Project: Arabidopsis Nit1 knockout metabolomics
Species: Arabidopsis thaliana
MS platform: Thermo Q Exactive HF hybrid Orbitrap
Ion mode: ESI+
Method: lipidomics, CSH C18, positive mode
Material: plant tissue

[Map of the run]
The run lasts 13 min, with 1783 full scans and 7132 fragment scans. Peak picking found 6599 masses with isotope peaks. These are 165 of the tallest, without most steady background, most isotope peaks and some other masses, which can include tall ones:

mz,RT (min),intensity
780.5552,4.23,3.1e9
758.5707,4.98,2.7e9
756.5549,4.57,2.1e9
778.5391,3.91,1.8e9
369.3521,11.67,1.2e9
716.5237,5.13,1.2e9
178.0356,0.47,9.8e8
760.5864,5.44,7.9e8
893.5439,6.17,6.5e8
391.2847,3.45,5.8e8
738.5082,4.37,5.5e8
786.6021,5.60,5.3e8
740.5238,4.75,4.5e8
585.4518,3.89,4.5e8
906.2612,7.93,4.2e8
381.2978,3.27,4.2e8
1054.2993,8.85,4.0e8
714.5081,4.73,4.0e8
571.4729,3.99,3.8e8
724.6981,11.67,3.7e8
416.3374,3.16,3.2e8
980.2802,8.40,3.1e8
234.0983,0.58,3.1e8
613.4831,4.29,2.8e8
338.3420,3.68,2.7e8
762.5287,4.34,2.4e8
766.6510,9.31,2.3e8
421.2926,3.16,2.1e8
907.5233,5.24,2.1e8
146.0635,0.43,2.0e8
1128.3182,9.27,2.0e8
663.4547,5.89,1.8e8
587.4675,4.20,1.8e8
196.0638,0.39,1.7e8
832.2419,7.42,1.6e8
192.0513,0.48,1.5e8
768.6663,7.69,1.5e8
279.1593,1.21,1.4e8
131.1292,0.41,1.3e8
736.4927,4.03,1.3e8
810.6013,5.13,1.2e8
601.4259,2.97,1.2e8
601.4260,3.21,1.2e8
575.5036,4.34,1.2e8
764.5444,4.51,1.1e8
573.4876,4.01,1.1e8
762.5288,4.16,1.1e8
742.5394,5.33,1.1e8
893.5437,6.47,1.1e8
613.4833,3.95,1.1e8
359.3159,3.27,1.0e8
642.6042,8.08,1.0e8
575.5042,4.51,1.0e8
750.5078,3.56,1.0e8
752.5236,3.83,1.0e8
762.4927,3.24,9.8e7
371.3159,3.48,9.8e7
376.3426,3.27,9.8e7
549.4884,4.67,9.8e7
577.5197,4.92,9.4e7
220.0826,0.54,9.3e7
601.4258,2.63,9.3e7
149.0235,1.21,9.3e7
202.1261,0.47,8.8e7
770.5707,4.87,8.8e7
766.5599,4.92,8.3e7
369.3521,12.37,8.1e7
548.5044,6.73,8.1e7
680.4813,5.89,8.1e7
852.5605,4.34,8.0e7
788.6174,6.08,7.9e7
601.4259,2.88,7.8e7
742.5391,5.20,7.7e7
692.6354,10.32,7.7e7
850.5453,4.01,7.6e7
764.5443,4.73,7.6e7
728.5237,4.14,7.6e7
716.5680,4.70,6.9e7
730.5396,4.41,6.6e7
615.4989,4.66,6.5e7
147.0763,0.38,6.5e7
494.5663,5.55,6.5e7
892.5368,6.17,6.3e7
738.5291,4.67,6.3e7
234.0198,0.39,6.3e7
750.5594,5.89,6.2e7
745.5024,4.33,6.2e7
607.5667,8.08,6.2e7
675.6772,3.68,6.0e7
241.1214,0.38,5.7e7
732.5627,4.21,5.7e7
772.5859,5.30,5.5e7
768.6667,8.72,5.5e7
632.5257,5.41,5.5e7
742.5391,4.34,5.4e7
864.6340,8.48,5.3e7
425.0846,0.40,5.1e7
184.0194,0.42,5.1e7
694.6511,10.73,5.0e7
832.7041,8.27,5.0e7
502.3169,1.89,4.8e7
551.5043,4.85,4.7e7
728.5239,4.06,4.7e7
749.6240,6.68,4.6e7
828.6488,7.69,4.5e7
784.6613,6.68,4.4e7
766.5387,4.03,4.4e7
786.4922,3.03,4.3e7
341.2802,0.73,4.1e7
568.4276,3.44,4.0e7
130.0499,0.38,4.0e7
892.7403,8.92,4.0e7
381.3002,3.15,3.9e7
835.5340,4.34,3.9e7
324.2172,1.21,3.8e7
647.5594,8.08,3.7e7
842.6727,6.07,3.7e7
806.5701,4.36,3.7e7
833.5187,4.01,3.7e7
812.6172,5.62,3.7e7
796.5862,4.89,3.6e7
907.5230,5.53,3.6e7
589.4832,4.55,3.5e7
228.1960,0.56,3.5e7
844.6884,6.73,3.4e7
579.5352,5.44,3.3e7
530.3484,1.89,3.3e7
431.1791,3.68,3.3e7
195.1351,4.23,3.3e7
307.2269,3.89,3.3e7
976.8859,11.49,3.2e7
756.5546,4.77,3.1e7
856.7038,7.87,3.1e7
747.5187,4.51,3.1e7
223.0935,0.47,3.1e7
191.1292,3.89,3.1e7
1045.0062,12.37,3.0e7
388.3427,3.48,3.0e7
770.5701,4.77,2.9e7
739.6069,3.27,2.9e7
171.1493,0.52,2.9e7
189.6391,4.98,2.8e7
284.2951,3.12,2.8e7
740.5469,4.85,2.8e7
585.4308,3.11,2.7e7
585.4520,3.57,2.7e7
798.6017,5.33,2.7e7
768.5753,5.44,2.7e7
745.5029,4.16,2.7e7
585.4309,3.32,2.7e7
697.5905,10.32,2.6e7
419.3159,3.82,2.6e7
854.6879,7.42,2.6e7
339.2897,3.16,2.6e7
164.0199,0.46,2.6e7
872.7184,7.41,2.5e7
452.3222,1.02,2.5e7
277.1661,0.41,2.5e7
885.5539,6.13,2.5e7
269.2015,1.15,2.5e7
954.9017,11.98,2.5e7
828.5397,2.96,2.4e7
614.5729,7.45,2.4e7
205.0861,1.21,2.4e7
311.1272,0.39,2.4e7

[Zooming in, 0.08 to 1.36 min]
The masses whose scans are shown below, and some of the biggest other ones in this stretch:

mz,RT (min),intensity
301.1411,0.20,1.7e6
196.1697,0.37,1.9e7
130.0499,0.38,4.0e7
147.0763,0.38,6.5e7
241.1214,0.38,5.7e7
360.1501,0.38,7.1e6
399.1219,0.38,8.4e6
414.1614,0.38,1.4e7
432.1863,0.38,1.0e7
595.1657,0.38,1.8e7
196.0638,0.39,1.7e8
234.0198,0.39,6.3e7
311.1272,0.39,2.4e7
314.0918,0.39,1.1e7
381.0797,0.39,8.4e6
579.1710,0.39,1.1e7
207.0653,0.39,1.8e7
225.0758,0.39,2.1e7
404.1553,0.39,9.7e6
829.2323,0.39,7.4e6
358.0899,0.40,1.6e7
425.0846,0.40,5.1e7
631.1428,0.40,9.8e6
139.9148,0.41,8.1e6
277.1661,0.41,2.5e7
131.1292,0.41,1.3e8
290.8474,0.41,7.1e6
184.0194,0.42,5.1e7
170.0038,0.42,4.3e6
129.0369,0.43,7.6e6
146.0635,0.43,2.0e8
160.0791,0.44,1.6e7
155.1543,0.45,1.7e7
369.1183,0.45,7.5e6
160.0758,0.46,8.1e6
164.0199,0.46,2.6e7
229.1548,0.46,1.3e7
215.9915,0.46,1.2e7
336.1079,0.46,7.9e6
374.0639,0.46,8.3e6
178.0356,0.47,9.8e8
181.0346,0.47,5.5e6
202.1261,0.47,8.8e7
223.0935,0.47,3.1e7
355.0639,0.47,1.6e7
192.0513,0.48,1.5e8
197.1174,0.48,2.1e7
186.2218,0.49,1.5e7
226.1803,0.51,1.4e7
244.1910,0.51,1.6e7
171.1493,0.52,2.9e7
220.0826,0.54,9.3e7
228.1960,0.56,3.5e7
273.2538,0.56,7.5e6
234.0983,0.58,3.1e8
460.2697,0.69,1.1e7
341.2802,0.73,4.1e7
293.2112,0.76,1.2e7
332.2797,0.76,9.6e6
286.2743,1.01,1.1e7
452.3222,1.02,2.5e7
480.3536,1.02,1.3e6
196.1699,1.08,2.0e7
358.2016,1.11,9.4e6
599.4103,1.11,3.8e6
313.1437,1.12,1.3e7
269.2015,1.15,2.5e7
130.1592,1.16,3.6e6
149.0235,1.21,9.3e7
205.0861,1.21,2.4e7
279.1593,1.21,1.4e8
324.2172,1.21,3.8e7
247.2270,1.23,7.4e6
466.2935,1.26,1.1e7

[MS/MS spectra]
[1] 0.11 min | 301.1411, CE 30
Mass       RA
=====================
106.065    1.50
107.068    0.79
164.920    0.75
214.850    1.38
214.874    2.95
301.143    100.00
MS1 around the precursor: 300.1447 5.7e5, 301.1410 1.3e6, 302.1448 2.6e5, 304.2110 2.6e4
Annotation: Ion formula C16H22NaO4+; adduct and structure open. This ion alone may not settle the call.

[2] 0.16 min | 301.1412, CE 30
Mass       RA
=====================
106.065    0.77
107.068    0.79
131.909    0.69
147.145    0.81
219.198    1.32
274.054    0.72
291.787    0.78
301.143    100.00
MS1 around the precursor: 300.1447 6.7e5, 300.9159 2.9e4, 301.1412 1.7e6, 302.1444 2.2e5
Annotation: Ion formula C16H22NaO4+; adduct and structure open. This ion alone may not settle the call.

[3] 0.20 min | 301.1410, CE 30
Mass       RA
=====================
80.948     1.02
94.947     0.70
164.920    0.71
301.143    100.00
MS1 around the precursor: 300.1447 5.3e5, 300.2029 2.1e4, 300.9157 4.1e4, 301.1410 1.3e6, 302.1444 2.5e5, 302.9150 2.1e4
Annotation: Ion formula C16H22NaO4+; adduct and structure open. This ion alone may not settle the call.

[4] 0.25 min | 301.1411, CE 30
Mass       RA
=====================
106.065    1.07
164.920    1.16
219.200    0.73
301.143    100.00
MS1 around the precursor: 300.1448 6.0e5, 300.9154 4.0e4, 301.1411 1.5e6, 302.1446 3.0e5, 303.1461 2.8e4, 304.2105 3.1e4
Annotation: Ion formula probably C16H22NaO4+. This ion alone may not settle the call.

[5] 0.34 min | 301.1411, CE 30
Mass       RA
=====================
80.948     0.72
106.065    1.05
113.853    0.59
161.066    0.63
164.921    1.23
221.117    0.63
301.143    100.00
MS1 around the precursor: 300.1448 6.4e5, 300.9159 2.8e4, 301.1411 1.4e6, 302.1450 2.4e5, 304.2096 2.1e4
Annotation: Ion formula C16H22NaO4+; adduct and structure open. This ion alone may not settle the call.

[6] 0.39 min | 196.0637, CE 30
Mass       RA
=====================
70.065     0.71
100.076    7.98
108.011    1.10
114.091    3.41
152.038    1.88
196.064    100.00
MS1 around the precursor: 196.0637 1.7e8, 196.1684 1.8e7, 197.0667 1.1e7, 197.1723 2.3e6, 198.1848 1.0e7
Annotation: C6H13NO4S, seen as [M+H]+. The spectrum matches MES, O=S(=O)(O)CCN1CCOCC1 (MSI level 2). A positional isomer or stereoisomer could give the same spectrum.
Peaks:
196.064: C6H14NO4S+ precursor
152.038: C4H10NO3S+
114.091: C6H12NO+ (piece *CCN1CCOCC1)
108.011: C2H6NO2S+
100.076: C5H10NO+ methylene-morpholinium
70.065: C4H8N+

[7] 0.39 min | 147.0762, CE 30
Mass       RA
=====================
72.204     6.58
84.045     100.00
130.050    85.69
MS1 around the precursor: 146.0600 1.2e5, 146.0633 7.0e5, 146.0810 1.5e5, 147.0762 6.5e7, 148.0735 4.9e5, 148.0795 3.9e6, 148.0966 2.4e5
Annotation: Likely Glutamine, NC(=O)CCC(N)C(=O)O (C5H10N2O3, [M+H]+).
Chance of each structure for C5H10N2O3 [M+H]+:
Glutamine, NC(=O)CCC(N)C(=O)O (0.89)
none of these (0.11)
Peaks:
130.050: C5H8NO3+
84.045: C4H6NO+

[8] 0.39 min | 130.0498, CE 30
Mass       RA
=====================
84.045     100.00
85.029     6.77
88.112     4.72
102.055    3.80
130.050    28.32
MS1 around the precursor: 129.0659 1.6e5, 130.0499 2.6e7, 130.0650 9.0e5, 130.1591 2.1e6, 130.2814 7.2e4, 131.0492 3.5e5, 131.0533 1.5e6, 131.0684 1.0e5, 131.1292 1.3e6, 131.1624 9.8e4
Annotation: Comes out with scan 7, and the two masses fit one molecule, C5H10N2O3, as [M+H]+ there and [M+H-NH3]+ here. The ion is then C5H8NO3+.
Peaks:
130.050: C5H8NO3+ precursor
85.029: C4H5O2+
84.045: C4H6NO+

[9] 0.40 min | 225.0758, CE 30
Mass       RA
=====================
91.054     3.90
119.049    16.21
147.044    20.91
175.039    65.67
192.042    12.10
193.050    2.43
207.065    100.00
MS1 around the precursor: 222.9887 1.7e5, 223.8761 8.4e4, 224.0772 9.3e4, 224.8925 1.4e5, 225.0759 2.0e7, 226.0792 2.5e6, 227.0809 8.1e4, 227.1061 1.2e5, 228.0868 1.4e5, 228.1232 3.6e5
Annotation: Level 2: Sinapic acid | C11H12O5 | [M+H]+ | COc1cc(C=CC(=O)O)cc(OC)c1O. Class: Phenylpropanoids and polyketides > Cinnamic acids and derivatives.
Peaks:
207.065: C11H11O4+
192.042: C10H8O4+•
175.039: C10H7O3+
147.044: C9H7O2+ coumaroyl acylium
119.049: C8H7O+
91.054: C7H7+ benzyl/tropylium

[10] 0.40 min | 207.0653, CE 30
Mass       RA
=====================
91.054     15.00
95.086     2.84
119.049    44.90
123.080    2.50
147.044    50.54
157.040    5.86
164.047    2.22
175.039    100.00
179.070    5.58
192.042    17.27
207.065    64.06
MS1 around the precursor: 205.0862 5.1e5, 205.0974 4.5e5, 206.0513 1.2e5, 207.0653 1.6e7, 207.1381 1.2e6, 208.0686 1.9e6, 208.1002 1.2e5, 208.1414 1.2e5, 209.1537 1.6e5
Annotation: Appears at about the same time as scan 9, and together they fit one molecule, C11H12O5, as [M+H]+ there and [M+H-H2O]+ here. So this ion is probably C11H11O4+.
Peaks:
207.065: C11H11O4+ precursor
192.042: C10H8O4+•
179.070: C10H11O3+
175.039: C10H7O3+
147.044: C9H7O2+
119.049: C8H7O+
91.054: C7H7+

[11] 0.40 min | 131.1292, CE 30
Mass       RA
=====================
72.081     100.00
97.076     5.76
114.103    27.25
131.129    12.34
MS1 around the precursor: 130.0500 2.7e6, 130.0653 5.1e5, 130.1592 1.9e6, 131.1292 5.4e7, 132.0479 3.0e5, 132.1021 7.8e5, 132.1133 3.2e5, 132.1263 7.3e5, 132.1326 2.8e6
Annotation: [M+H]+ of C5H14N4: Agmatine, N=C(N)NCCCCN. Class: Organonitrogen compounds.
Chance of each structure for C5H14N4 [M+H]+:
Agmatine, N=C(N)NCCCCN (0.93)
none of these (0.07)
Peaks:
131.129: C5H15N4+ precursor
114.103: C5H12N3+
72.081: C4H10N+ (piece *CCCCN)

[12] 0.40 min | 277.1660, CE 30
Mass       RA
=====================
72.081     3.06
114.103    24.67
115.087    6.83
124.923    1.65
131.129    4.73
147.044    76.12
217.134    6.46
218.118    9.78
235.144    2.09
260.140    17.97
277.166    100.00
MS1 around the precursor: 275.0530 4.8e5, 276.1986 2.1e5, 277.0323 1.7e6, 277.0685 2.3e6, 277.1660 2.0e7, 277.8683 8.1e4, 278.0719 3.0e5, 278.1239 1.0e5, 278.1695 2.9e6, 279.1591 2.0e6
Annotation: [M+H]+ of C14H20N4O2. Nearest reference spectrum Coumaroyl agmatine, NC(N)=NCCCCNC(=O)C=Cc1ccc(O)cc1; the fit is partial, so an isomer is as likely. Compound class: Phenylpropanoids and polyketides / Cinnamic acids and derivatives.
Peaks:
277.166: C14H21N4O2+ precursor
260.140: C14H18N3O2+
235.144: C13H19N2O2+
218.118: C13H16NO2+
217.134: C13H17N2O+
147.044: C9H7O2+
131.129: C5H15N4+
115.087: C5H11N2O+
114.103: C5H12N3+
72.081: C4H10N+

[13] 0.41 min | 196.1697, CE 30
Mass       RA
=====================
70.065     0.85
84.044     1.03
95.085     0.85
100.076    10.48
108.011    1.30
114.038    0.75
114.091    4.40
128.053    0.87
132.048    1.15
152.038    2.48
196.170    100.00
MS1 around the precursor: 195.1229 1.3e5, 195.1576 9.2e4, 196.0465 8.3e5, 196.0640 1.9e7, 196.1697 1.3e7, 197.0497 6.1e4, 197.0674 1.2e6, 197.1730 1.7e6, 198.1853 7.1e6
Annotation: Ion formula C12H22NO+; adduct and structure open.
Peaks:
196.170: C12H22NO+ precursor
114.091: C6H12NO+
100.076: C5H10NO+
95.085: C7H11+
84.044: C4H6NO+
70.065: C4H8N+

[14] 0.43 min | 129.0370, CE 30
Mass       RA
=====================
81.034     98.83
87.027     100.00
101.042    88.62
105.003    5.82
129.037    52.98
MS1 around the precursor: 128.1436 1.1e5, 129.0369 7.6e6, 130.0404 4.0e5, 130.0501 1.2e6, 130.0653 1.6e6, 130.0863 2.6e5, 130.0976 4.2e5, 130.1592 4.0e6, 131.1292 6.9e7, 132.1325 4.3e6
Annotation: Ion formula C6H9OS+; adduct and structure open.
Chance of each structure for C6H8OS [M+H]+:
5-methylsulfanylpenta-2,4-dienal, CSC=CC=CC=O (0.27)
S-methyl pent-4-ynethioate, C#CCCC(=O)SC (0.15)
2-Methyl-5-(methylthio)furan, CSc1ccc(C)o1 (0.04)
none of these (0.54)
Peaks:
129.037: C6H9OS+ precursor
101.042: C5H9S+
87.027: C4H7S+
81.034: C5H5O+

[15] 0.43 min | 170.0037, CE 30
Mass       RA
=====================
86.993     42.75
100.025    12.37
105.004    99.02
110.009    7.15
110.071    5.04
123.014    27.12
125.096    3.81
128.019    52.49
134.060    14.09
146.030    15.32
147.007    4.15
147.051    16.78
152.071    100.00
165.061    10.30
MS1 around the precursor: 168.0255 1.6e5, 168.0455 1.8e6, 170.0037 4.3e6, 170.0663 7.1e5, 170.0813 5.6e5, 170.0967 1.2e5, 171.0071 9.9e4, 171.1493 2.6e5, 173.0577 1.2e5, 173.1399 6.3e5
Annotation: Unassigned.

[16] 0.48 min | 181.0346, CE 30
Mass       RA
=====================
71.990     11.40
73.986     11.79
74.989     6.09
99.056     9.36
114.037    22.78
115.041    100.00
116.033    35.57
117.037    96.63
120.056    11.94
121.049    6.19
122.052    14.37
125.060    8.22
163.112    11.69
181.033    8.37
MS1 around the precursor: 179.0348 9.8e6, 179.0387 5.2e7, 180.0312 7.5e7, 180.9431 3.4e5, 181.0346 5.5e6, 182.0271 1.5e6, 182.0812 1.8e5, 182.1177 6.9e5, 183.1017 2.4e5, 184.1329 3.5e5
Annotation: Unknown.

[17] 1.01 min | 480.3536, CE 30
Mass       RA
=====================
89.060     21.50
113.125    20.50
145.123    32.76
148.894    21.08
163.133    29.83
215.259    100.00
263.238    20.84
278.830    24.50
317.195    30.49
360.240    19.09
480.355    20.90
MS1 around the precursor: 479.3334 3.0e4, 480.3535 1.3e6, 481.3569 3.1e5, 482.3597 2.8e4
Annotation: Fragments with one fitting formula: 163.133 C8H19O3+, 145.123 C8H17O2+, 89.060 C4H9O2+.

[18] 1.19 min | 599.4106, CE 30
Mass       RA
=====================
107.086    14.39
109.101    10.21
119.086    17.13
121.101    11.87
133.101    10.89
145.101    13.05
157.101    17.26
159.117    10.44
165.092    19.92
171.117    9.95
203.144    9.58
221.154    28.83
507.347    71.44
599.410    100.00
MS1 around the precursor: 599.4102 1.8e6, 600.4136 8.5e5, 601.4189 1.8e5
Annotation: Ion formula C40H55O4+; adduct and structure open. Class: Prenol lipids.
Peaks:
599.410: C40H55O4+ precursor
507.347: C33H47O4+
221.154: C14H21O2+
203.144: C14H19O+
171.117: C13H15+
165.092: C10H13O2+
159.117: C12H15+
157.101: C12H13+
145.101: C11H13+
133.101: C10H13+
121.101: C9H13+
119.086: C9H11+
109.101: C8H13+
107.086: C8H11+

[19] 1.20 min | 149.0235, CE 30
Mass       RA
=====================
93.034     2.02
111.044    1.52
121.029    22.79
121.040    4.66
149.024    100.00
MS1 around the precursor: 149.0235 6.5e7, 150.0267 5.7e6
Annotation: Ion formula C8H5O3+; adduct and structure open.
Peaks:
149.024: C8H5O3+ precursor
121.029: C7H5O2+
93.034: C6H5O+

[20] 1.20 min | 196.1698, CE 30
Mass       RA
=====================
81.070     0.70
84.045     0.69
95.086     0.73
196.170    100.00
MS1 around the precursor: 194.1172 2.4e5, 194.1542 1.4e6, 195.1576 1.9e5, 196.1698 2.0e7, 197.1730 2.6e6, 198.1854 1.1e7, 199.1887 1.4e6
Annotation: Ion formula C12H22NO+; adduct and structure open.
Peaks:
196.170: C12H22NO+ precursor
95.086: C7H11+
84.045: C4H6NO+
81.070: C6H9+

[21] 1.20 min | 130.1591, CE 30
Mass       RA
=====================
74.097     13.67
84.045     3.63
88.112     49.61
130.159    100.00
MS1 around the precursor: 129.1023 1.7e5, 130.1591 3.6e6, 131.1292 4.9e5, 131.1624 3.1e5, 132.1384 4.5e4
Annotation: Ion formula C8H20N+; adduct and structure open.
Peaks:
130.159: C8H20N+ precursor
88.112: C5H14N+
74.097: C4H12N+

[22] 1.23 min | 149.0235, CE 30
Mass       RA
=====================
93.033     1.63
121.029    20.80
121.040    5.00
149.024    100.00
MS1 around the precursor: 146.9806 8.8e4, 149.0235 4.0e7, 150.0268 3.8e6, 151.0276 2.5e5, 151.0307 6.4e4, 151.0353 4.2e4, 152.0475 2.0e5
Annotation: Ion formula C8H5O3+; adduct and structure open.
Peaks:
149.024: C8H5O3+ precursor
121.029: C7H5O2+
93.033: C6H5O+

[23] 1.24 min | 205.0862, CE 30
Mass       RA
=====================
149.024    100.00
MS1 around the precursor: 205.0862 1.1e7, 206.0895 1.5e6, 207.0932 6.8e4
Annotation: Ion formula C12H13O3+; adduct and structure open. May be an in-source fragment.
Peaks:
149.024: C8H5O3+

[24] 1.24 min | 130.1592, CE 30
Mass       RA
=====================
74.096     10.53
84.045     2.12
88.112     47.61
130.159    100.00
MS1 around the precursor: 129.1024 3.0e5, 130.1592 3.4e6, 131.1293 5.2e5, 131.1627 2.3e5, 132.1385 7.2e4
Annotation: Ion formula C8H20N+; adduct and structure open. Class: Organonitrogen compounds.
Peaks:
130.159: C8H20N+ precursor
88.112: C5H14N+
74.096: C4H12N+

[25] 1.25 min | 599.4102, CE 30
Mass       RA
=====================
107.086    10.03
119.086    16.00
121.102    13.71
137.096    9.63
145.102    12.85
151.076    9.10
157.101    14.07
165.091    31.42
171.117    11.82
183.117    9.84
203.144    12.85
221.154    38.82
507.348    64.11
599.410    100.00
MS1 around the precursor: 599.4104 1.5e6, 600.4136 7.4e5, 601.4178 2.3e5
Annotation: Ion formula C40H55O4+; adduct and structure open. Class: Prenol lipids.
Peaks:
599.410: C40H55O4+ precursor
507.348: C33H47O4+
221.154: C14H21O2+
203.144: C14H19O+
183.117: C14H15+
171.117: C13H15+
165.091: C10H13O2+
157.101: C12H13+
151.076: C9H11O2+
145.102: C11H13+
137.096: C9H13O+
121.102: C9H13+
119.086: C9H11+
107.086: C8H11+

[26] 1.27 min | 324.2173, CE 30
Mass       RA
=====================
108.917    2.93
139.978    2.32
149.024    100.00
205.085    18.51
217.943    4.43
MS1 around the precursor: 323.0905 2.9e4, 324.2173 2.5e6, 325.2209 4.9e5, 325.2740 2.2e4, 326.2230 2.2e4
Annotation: Ion formula C18H30NO4+; adduct and structure open. Class: Benzene and substituted derivatives.
Chance of each structure for C18H26O4 [M+NH4]+:
Dipentyl phthalate, CCCCCOC(=O)c1ccccc1C(=O)OCCCCC (0.10)
none of these (0.90)
Peaks:
149.024: C8H5O3+

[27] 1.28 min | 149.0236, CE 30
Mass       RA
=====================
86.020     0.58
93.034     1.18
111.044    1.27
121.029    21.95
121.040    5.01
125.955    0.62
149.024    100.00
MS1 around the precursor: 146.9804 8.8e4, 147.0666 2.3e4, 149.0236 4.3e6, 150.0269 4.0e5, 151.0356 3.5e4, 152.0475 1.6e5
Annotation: Ion formula C8H5O3+; adduct and structure open.
Peaks:
149.024: C8H5O3+ precursor
121.029: C7H5O2+
93.034: C6H5O+

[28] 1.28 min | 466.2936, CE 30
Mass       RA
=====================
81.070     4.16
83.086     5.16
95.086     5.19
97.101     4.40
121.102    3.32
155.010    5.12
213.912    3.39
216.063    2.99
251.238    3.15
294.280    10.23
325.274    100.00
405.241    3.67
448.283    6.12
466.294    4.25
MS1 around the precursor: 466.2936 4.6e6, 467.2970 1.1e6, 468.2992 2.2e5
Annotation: lysophosphatidylethanolamine; LPE 17:1; C22H44NO7P; [M+H]+.
Peaks:
466.294: C22H45NO7P+ precursor
448.283: C22H43NO6P+
325.274: C20H37O3+
294.280: C19H36NO+
155.010: C3H8O5P+
97.101: C7H13+
95.086: C7H11+
83.086: C6H11+
81.070: C6H9+

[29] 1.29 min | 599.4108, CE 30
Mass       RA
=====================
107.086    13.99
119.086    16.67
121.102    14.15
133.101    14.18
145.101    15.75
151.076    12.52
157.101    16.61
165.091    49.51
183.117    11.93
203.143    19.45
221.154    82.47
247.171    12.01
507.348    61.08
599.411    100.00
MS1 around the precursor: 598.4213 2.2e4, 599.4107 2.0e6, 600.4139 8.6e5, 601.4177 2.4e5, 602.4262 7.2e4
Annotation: Ion formula C40H55O4+; adduct and structure open. Class: Prenol lipids.
Peaks:
599.411: C40H55O4+ precursor
507.348: C33H47O4+
221.154: C14H21O2+
203.143: C14H19O+
183.117: C14H15+
165.091: C10H13O2+
157.101: C12H13+
151.076: C9H11O2+
145.101: C11H13+
133.101: C10H13+
121.102: C9H13+
119.086: C9H11+
107.086: C8H11+

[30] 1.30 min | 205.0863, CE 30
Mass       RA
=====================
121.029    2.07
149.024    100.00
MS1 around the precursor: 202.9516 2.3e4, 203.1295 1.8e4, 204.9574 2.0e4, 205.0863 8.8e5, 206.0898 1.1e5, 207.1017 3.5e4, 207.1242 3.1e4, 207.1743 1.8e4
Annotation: Ion formula C12H13O3+; adduct and structure open. May be an in-source fragment.
Peaks:
149.024: C8H5O3+

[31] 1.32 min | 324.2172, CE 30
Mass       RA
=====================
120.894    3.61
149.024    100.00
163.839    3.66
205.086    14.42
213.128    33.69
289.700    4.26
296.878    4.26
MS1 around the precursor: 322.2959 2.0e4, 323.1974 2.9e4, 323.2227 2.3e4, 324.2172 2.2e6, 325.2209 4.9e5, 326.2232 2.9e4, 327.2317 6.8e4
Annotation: C18H30NO4+; most likely C18H26O4 as [M+NH4]+. No structure assigned. Class: Benzene and substituted derivatives.
Peaks:
213.128: C15H17O+
149.024: C8H5O3+

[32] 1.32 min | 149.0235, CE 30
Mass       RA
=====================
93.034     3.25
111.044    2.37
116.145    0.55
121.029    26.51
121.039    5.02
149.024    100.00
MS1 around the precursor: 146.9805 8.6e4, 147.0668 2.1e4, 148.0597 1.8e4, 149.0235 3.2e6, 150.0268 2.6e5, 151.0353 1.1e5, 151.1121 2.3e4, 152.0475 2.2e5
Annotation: Ion formula C8H5O3+; adduct and structure open.
Peaks:
149.024: C8H5O3+ precursor
121.029: C7H5O2+
93.034: C6H5O+

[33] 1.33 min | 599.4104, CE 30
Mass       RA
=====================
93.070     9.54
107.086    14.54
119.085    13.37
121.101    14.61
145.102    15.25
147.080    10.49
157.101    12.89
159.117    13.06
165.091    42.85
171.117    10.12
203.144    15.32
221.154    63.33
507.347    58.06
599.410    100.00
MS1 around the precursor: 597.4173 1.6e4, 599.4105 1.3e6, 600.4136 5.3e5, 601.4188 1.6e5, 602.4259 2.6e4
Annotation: Ion formula C40H55O4+; adduct and structure open. Class: Prenol lipids.
Peaks:
599.410: C40H55O4+ precursor
507.347: C33H47O4+
221.154: C14H21O2+
203.144: C14H19O+
171.117: C13H15+
165.091: C10H13O2+
159.117: C12H15+
157.101: C12H13+
147.080: C10H11O+
145.102: C11H13+
121.101: C9H13+
119.085: C9H11+
107.086: C8H11+
93.070: C7H9+

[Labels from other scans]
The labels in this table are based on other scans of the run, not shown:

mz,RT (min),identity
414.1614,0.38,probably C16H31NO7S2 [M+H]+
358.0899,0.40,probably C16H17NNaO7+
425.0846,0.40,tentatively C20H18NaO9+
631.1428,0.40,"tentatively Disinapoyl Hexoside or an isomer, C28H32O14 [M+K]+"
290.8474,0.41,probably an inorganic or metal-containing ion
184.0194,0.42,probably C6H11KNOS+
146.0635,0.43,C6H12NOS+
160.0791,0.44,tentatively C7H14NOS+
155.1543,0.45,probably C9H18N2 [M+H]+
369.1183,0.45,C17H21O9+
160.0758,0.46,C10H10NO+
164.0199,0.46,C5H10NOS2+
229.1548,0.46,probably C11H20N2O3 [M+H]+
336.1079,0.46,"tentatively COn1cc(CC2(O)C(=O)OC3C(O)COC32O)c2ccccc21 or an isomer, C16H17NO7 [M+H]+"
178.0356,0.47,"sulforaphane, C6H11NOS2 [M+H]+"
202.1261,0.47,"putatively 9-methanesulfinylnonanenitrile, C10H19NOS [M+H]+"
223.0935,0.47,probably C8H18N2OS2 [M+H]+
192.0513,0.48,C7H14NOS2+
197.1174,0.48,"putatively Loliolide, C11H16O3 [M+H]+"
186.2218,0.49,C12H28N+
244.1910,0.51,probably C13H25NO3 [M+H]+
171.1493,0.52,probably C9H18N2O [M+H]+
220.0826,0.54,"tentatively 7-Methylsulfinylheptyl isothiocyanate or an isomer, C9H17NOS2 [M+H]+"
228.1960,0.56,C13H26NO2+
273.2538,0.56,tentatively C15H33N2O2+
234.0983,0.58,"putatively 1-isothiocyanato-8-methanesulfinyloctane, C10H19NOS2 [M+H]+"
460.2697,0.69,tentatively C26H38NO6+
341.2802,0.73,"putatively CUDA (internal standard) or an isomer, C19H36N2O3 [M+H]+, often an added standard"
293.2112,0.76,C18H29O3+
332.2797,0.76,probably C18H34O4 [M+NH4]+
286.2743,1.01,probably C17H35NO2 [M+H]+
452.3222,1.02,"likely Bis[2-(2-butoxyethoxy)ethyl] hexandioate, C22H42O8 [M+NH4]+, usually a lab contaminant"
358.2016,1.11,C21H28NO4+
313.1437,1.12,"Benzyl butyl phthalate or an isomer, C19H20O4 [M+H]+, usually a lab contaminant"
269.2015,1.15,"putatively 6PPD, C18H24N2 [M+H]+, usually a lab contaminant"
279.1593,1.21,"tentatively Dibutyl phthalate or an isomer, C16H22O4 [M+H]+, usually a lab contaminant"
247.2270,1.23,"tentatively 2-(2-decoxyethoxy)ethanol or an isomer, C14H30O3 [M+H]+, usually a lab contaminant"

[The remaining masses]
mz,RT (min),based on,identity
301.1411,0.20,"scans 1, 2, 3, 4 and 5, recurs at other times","probably C16H22NaO4+ (perhaps background, or a peak's tail)"
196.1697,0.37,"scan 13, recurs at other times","C12H22NO+ (perhaps background, or a peak's tail)"
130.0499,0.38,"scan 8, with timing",probably [M+H-NH3]+ of the molecule that gives 147.0763 (likely Glutamine)
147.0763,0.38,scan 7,"likely Glutamine, C5H10N2O3 [M+H]+"
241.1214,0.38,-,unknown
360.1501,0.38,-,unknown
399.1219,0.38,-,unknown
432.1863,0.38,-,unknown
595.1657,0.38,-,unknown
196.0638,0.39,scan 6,"putatively MES, C6H13NO4S [M+H]+, usually a lab contaminant"
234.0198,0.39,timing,"probably [M+K]+ of the molecule that gives 196.0638 (putatively MES), usually a lab contaminant"
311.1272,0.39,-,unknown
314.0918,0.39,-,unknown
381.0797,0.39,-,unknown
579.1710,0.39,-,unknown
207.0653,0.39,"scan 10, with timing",probably [M+H-H2O]+ of the molecule that gives 225.0758 (putatively Sinapic acid)
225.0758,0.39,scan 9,"putatively Sinapic acid, C11H12O5 [M+H]+"
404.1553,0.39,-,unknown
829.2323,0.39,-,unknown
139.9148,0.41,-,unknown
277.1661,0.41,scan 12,"tentatively Coumaroyl agmatine or an isomer, C14H20N4O2 [M+H]+"
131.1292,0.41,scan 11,"Agmatine, C5H14N4 [M+H]+"
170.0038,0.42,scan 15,unknown
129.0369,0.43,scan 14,C6H9OS+
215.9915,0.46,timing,probably [M+K]+ of the molecule that gives 178.0356 (sulforaphane)
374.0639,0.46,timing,probably [M+K]+ of the molecule that gives 336.1079 (tentatively COn1cc(CC2(O)C(=O)OC3C(O)COC32O)c2ccccc21 or an isomer)
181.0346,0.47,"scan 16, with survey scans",probably an isotope peak of 178.0356
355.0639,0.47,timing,probably [2M+H]+ of the molecule that gives 178.0356 (sulforaphane)
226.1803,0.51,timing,probably [M+H-H2O]+ of the molecule that gives 244.1910 (C13H25NO3)
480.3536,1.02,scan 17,unknown
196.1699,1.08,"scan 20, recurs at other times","C12H22NO+ (perhaps background, or a peak's tail)"
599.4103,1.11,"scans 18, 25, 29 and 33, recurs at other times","C40H55O4+ (perhaps background, or a peak's tail)"
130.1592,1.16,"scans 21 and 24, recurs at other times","C8H20N+ (perhaps background, or a peak's tail)"
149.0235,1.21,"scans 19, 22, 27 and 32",C8H5O3+
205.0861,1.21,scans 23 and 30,C12H13O3+
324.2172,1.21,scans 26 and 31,probably C18H26O4 [M+NH4]+
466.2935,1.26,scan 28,"LPE 17:1, C22H44NO7P [M+H]+"

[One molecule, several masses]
- At 0.38 min, 2 masses probably come from one molecule, likely Glutamine (C5H10N2O3): 147.0763 [M+H]+ and 130.0499 [M+H-NH3]+.
- At 0.39 min, 2 masses probably come from one molecule, putatively MES (C6H13NO4S), usually a lab contaminant: 196.0638 [M+H]+ and 234.0198 [M+K]+.
- At 0.39 min, 2 masses probably come from one molecule, putatively Sinapic acid (C11H12O5): 225.0758 [M+H]+ and 207.0653 [M+H-H2O]+.
- At 0.46 min, 2 masses probably come from one molecule, tentatively COn1cc(CC2(O)C(=O)OC3C(O)COC32O)c2ccccc21 or an isomer (C16H17NO7): 336.1079 [M+H]+ and 374.0639 [M+K]+.
- At 0.47 min, 3 masses probably come from one molecule, sulforaphane (C6H11NOS2): 178.0356 [M+H]+, 215.9915 [M+K]+ and 355.0639 [2M+H]+.
- At 0.51 min, 2 masses probably come from one molecule, C13H25NO3: 244.1910 [M+H]+ and 226.1803 [M+H-H2O]+.